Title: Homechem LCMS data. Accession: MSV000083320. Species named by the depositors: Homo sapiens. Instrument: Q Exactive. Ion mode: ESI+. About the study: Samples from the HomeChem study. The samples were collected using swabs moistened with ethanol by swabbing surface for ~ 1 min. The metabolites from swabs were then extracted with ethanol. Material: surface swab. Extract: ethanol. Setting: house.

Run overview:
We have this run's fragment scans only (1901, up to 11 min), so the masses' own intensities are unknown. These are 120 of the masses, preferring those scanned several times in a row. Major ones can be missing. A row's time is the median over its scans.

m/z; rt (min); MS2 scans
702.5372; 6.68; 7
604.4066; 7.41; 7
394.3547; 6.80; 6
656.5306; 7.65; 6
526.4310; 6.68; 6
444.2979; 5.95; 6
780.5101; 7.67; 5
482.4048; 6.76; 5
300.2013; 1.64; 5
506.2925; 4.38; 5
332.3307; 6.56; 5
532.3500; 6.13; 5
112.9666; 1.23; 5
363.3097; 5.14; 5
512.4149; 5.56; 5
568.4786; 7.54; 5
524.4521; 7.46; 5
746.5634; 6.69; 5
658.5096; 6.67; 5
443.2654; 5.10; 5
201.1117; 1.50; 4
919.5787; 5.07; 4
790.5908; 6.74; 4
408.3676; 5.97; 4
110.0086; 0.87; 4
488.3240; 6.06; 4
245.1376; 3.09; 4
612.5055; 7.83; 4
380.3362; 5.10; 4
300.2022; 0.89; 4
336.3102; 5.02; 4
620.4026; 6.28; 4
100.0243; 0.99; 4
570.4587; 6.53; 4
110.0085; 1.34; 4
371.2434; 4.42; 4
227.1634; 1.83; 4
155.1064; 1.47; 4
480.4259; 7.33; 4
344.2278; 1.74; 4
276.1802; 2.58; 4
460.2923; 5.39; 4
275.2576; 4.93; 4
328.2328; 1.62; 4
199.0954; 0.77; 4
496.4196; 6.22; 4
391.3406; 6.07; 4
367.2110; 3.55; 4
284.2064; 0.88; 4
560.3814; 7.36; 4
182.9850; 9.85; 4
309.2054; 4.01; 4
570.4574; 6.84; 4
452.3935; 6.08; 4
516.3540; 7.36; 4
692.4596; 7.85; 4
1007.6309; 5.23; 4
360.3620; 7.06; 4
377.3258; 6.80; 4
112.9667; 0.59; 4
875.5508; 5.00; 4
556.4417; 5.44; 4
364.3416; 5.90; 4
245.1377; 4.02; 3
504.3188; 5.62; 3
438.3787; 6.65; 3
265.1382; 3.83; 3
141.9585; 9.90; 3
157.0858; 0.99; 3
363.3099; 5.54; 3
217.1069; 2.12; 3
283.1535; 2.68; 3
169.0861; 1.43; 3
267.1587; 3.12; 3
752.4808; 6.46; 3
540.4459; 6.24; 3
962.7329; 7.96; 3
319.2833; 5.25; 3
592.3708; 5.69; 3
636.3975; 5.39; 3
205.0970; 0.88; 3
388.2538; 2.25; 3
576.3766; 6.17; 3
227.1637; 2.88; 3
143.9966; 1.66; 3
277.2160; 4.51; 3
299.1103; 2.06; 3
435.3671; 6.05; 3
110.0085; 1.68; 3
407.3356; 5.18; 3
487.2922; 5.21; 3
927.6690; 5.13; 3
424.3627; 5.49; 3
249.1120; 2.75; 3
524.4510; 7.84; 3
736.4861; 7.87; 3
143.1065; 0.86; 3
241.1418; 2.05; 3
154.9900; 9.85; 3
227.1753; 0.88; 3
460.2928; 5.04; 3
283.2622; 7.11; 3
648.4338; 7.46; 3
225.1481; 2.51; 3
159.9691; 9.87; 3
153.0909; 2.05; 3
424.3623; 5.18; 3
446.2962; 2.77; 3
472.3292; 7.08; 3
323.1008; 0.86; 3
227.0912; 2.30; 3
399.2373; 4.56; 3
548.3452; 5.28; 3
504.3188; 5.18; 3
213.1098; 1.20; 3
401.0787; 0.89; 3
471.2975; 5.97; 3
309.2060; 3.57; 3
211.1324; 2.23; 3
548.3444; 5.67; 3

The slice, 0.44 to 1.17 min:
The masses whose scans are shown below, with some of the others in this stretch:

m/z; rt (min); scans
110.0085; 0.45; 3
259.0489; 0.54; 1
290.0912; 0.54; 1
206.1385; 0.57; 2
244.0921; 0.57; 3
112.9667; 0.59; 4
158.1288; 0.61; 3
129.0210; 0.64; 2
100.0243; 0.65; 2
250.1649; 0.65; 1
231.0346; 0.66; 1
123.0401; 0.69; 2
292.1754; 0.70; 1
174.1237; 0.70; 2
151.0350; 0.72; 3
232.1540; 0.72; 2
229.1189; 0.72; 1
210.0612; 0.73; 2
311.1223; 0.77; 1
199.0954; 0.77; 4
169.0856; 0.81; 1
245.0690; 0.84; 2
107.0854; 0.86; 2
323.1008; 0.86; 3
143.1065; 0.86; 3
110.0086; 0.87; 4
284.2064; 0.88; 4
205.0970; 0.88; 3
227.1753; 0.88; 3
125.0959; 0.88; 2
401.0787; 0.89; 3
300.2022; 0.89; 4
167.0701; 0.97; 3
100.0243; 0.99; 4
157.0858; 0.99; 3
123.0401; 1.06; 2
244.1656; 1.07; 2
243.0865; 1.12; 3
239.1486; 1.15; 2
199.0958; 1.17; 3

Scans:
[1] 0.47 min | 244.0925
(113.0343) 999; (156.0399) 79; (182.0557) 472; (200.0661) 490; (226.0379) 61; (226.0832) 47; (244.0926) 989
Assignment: Tentative composition C9H14N3O5+. A better scan would help confirm this.
Assigned peaks:
  m/z 113.0343 C4H5N2O2+
  m/z 156.0399 C5H6N3O3+ loss of C4H8O2
  m/z 182.0557 C7H8N3O3+ loss of C2H6O2
  m/z 200.0661 C7H10N3O4+ loss of C2H4O
  m/z 244.0926 C9H14N3O5+ precursor

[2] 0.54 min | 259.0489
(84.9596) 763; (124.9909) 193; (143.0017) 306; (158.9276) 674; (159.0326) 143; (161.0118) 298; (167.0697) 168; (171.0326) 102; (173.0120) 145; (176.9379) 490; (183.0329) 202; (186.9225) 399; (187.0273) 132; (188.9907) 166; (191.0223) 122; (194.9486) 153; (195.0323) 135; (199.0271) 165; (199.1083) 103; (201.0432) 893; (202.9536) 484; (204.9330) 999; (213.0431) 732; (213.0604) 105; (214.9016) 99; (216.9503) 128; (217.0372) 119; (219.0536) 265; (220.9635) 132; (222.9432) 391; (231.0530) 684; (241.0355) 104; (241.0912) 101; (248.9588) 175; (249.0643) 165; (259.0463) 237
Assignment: Precursor loses CO to 231.0530, CH2O2 to 213.0431, C2H4O2 to 199.0271, CH2O2 + H2O to 195.0323. Formula: undetermined. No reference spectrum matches.

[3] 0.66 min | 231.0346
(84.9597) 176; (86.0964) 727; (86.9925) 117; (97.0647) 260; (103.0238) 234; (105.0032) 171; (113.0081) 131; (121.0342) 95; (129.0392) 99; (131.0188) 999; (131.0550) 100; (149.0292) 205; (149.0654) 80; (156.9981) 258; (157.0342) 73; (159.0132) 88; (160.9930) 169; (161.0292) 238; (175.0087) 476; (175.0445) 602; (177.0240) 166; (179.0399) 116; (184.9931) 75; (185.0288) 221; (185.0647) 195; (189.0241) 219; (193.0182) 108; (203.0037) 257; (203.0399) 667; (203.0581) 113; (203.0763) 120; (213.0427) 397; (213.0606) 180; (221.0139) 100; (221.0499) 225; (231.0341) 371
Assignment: Precursor loses CO to 203.0399, C2H4 to 203.0037, C2H2O to 189.0241, CH2O2 to 185.0288. Formula: undetermined. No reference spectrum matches.

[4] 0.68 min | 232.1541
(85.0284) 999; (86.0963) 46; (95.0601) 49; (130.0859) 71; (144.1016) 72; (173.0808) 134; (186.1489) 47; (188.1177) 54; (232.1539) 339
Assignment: acylcarnitine; CAR 4:0; C11H21NO4; [M+H]+.
Assigned peaks:
  m/z 85.0284 C4H5O2+
  m/z 86.0963 C5H12N+
  m/z 130.0859 C6H12NO2+
  m/z 144.1016 C7H14NO2+ loss of C4H8O2
  m/z 173.0808 C8H13O4+ loss of C3H9N
  m/z 186.1489 C10H20NO2+ loss of CH2O2
  m/z 232.1539 C11H22NO4+ precursor

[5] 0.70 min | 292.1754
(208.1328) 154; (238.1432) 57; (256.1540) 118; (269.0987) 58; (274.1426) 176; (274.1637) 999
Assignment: Ion C13H26NO6+, likely [M+H]+ of C13H25NO6; structure open.
Assigned peaks:
  m/z 208.1328 C12H18NO2+
  m/z 238.1432 C13H20NO3+ loss of 3 H2O
  m/z 256.1540 C13H22NO4+ loss of 2 H2O
  m/z 274.1637 C13H24NO5+ loss of H2O

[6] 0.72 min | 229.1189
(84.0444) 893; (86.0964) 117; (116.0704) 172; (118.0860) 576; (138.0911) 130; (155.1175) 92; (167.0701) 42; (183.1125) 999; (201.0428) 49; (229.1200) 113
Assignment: C10H16N2O4, [M+H]+: Pyroglutamylvaline or an isomer (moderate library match). CC(C)C(NC(=O)C1CCC(=O)N1)C(=O)O.
Assigned peaks:
  m/z 84.0444 C4H6NO+
  m/z 86.0964 C5H12N+
  m/z 116.0704 C5H10NO2+
  m/z 118.0860 C5H12NO2+
  m/z 138.0911 C8H12NO+ loss of C2H5NO3
  m/z 155.1175 C8H15N2O+ loss of C2H2O3
  m/z 183.1125 C9H15N2O2+ loss of CH2O2
  m/z 229.1200 C10H17N2O4+ precursor

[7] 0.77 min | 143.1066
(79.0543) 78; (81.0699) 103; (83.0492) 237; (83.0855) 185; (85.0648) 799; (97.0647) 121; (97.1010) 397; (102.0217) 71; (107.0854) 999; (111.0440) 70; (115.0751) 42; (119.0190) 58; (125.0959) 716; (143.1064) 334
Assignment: Ion C8H15O2+, likely [M+H]+ of C8H14O2; structure open.
Assigned peaks:
  m/z 79.0543 C6H7+
  m/z 81.0699 C6H9+ loss of C2H6O2
  m/z 83.0492 C5H7O+ loss of C3H8O
  m/z 83.0855 C6H11+ loss of C2H4O2
  m/z 85.0648 C5H9O+ loss of C3H6O
  m/z 97.0647 C6H9O+ loss of C2H6O
  m/z 97.1010 C7H13+ loss of CH2O2
  m/z 107.0854 C8H11+ loss of 2 H2O
  m/z 115.0751 C6H11O2+ loss of C2H4
  m/z 125.0959 C8H13O+ loss of H2O
  m/z 143.1064 C8H15O2+ precursor

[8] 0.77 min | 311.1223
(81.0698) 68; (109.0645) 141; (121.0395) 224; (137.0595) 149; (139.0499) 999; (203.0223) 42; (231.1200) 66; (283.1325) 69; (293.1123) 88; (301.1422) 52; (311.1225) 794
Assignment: Tentative formulas, best first: C14H19N2O6+ 0.66. If right, neutral C14H18N2O6, [M+H]+. Assuming C14H19N2O6+: fragment formulas: 293.1123 C14H17N2O5+, 139.0499 C6H7N2O2+, 137.0595 C8H9O2+, 121.0395 C6H5N2O+, 109.0645 C7H9O+, 81.0698 C6H9+. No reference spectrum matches.

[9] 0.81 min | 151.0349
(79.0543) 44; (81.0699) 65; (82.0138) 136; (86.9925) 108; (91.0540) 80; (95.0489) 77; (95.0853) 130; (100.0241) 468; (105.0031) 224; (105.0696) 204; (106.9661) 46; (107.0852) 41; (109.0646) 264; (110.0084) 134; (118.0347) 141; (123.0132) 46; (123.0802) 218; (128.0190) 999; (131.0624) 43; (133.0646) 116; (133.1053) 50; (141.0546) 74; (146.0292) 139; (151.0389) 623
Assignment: By mass alone: 95.0489 C6H7O+. Formula: undetermined. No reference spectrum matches.

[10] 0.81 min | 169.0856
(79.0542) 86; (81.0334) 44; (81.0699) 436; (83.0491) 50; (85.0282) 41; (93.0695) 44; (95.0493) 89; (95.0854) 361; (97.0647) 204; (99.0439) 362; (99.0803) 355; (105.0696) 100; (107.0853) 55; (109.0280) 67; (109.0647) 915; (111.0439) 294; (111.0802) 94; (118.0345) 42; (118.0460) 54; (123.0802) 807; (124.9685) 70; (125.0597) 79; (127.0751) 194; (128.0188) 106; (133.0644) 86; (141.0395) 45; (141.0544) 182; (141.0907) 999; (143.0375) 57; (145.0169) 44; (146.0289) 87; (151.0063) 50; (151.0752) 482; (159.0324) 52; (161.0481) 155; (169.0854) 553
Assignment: Ion formula C9H13O3+; adduct and structure open.
Ranked candidates for C9H12O3 [M+H]+:
  3-methyl-2-(3-oxobutyl)-2H-furan-5-one, CC(=O)CCC1OC(=O)C=C1C: 18%
  Epoxyoxophorone, CC1(C)CC(=O)C2OC2(C)C1=O: 4%
  2-(3-oxobutyl)cyclopentane-1,3-dione, CC(=O)CCC1C(=O)CCC1=O: 3%
  CC(=O)CCC1=C(C)COC1=O (in silico): 3%
  something else: 72%
Assigned peaks:
  m/z 79.0542 C6H7+ loss of C3H6O3
  m/z 81.0334 C5H5O+ loss of C4H8O2
  m/z 81.0699 C6H9+ loss of C3H4O3
  m/z 83.0491 C5H7O+ loss of C4H6O2
  m/z 85.0282 C4H5O2+ loss of C5H8O
  m/z 93.0695 C7H9+ loss of C2H4O3
  m/z 95.0493 C6H7O+ loss of C3H6O2
  m/z 95.0854 C7H11+ loss of C2H2O3
  m/z 97.0647 C6H9O+ loss of C3H4O2
  m/z 99.0439 C5H7O2+ loss of C4H6O
  m/z 99.0803 C6H11O+ loss of C3H2O2
  m/z 105.0696 C8H9+ loss of CH2O2 + H2O
  m/z 107.0853 C8H11+ loss of CH2O3
  m/z 109.0280 C6H5O2+ loss of C3H8O
  m/z 109.0647 C7H9O+ loss of C2H4O2
  m/z 111.0439 C6H7O2+ loss of C3H6O
  m/z 111.0802 C7H11O+ loss of C2H2O2
  m/z 123.0802 C8H11O+ loss of CH2O2
  m/z 125.0597 C7H9O2+ loss of C2H4O
  m/z 127.0751 C7H11O2+ loss of C2H2O
  m/z 133.0644 C9H9O+ loss of 2 H2O
  m/z 141.0544 C7H9O3+ loss of C2H4
  m/z 141.0907 C8H13O2+ loss of CO
  m/z 151.0752 C9H11O2+ loss of H2O
  m/z 169.0854 C9H13O3+ precursor

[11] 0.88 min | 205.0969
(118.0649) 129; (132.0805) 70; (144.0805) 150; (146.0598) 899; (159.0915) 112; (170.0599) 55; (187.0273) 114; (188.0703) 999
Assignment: Putatively Tryptophan (C11H12N2O2, [M+H]+): NC(Cc1c[nH]c2ccccc12)C(=O)O Ambiguous: O=C(O)CNCc1c[nH]c2ccccc12 fits too.
Assigned peaks:
  m/z 118.0649 C8H8N+ loss of C3H5NO2
  m/z 132.0805 C9H10N+ loss of C2H3NO2
  m/z 144.0805 C10H10N+ loss of CH3NO2
  m/z 146.0598 C9H8NO+ loss of C2H5NO
  m/z 159.0915 C10H11N2+ loss of CH2O2
  m/z 170.0599 C11H8NO+ loss of H2O + NH3
  m/z 188.0703 C11H10NO2+ loss of NH3

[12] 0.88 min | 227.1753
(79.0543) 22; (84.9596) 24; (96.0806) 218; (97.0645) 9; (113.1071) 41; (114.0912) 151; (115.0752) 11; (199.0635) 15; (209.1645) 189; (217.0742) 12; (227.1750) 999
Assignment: Ion formula C12H23N2O2+; adduct and structure open.
Assigned peaks:
  m/z 79.0543 C6H7+
  m/z 96.0806 C6H10N+
  m/z 97.0645 C6H9O+
  m/z 113.1071 C6H13N2+
  m/z 114.0912 C6H12NO+
  m/z 115.0752 C6H11O2+
  m/z 209.1645 C12H21N2O+ loss of H2O
  m/z 227.1750 C12H23N2O2+ precursor

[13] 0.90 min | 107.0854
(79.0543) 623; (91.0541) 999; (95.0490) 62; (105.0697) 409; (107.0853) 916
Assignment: Comes out with scan 7, and together they fit one molecule, C8H14O2, as [M+H]+ there and [M+H-2H2O]+ here. So this ion is probably C8H11+.
Assigned peaks:
  m/z 79.0543 C6H7+ loss of C2H4
  m/z 91.0541 C7H7+ loss of CH4
  m/z 107.0853 C8H11+ precursor

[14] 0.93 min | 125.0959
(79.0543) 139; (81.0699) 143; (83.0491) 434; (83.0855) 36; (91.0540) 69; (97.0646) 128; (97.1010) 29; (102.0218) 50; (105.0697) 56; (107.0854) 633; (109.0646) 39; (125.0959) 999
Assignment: Elutes with scan 7, and together they fit one molecule, C8H14O2, as [M+H]+ there and [M+H-H2O]+ here. That would make the ion C8H13O+.
Assigned peaks:
  m/z 79.0543 C6H7+ loss of C2H6O
  m/z 81.0699 C6H9+ loss of C2H4O
  m/z 83.0491 C5H7O+ loss of C3H6
  m/z 83.0855 C6H11+ loss of C2H2O
  m/z 91.0540 C7H7+
  m/z 97.0646 C6H9O+ loss of C2H4
  m/z 97.1010 C7H13+ loss of CO
  m/z 107.0854 C8H11+ loss of H2O
  m/z 109.0646 C7H9O+ loss of CH4
  m/z 125.0959 C8H13O+ precursor

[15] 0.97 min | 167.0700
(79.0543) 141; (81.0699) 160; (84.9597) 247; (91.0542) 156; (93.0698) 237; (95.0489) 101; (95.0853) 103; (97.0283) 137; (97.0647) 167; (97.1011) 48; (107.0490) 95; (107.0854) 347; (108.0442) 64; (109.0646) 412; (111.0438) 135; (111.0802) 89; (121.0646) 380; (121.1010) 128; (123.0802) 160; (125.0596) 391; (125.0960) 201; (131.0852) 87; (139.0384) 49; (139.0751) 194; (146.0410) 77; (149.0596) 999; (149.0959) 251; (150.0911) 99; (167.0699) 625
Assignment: Ion C9H11O3+, likely [M+H]+ of C9H10O3; structure open.
Assigned peaks:
  m/z 79.0543 C6H7+ loss of C3H4O3
  m/z 81.0699 C6H9+ loss of C3H2O3
  m/z 91.0542 C7H7+ loss of C2H4O3
  m/z 93.0698 C7H9+ loss of C2H2O3
  m/z 95.0489 C6H7O+ loss of C3H4O2
  m/z 95.0853 C7H11+ loss of C2O3
  m/z 97.0283 C5H5O2+ loss of C4H6O
  m/z 97.0647 C6H9O+ loss of C3H2O2
  m/z 107.0490 C7H7O+ loss of C2H4O2
  m/z 109.0646 C7H9O+ loss of C2H2O2
  m/z 111.0438 C6H7O2+ loss of C3H4O
  m/z 111.0802 C7H11O+ loss of C2O2
  m/z 121.0646 C8H9O+ loss of CH2O2
  m/z 123.0802 C8H11O+ loss of CO2
  m/z 125.0596 C7H9O2+ loss of C2H2O
  m/z 139.0384 C7H7O3+ loss of C2H4
  m/z 139.0751 C8H11O2+ loss of CO
  m/z 149.0596 C9H9O2+ loss of H2O
  m/z 167.0699 C9H11O3+ precursor

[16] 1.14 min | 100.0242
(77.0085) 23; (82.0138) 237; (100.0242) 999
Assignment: Probably not a sample metabolite as such: magnesium adduct ion, MgC2H6NO2+.

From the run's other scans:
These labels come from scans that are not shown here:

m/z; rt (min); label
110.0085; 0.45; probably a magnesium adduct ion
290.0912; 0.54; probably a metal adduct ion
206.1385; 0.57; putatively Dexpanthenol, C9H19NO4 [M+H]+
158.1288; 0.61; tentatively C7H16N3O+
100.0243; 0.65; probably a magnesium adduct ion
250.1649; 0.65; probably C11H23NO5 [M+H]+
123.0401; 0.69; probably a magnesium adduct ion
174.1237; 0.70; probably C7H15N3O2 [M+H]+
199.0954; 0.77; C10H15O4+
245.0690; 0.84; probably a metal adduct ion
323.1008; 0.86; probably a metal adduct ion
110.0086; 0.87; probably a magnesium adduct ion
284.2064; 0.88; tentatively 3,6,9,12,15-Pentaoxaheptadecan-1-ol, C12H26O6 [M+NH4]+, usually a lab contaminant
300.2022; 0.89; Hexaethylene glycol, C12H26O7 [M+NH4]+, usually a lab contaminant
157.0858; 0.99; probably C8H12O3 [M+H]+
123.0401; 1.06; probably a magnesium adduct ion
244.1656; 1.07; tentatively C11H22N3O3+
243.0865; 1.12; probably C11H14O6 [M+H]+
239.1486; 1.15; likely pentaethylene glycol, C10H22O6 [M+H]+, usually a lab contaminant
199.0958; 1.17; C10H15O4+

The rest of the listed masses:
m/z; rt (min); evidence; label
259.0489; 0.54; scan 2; unknown
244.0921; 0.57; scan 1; tentatively C9H14N3O5+
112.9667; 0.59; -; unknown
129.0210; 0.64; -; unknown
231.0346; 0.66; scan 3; unknown
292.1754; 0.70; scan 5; probably C13H25NO6 [M+H]+
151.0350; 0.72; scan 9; unknown
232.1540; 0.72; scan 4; CAR 4:0, C11H21NO4 [M+H]+
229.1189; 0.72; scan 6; tentatively Pyroglutamylvaline or an isomer, C10H16N2O4 [M+H]+
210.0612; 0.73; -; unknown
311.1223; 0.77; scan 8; unknown
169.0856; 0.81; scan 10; C9H13O3+
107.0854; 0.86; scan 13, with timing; probably [M+H-2H2O]+ of the molecule that gives 143.1065 (C8H14O2)
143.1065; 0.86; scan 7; probably C8H14O2 [M+H]+
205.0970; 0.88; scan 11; putatively Tryptophan or an isomer, C11H12N2O2 [M+H]+
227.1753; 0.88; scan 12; C12H23N2O2+
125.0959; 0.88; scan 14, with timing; probably [M+H-H2O]+ of the molecule that gives 143.1065 (C8H14O2)
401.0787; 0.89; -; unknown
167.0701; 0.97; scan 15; probably C9H10O3 [M+H]+
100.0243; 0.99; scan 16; probably a magnesium adduct ion

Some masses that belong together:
- At 0.86 min, 3 masses probably come from one molecule, C8H14O2: 143.1065 [M+H]+, 125.0959 [M+H-H2O]+ and 107.0854 [M+H-2H2O]+.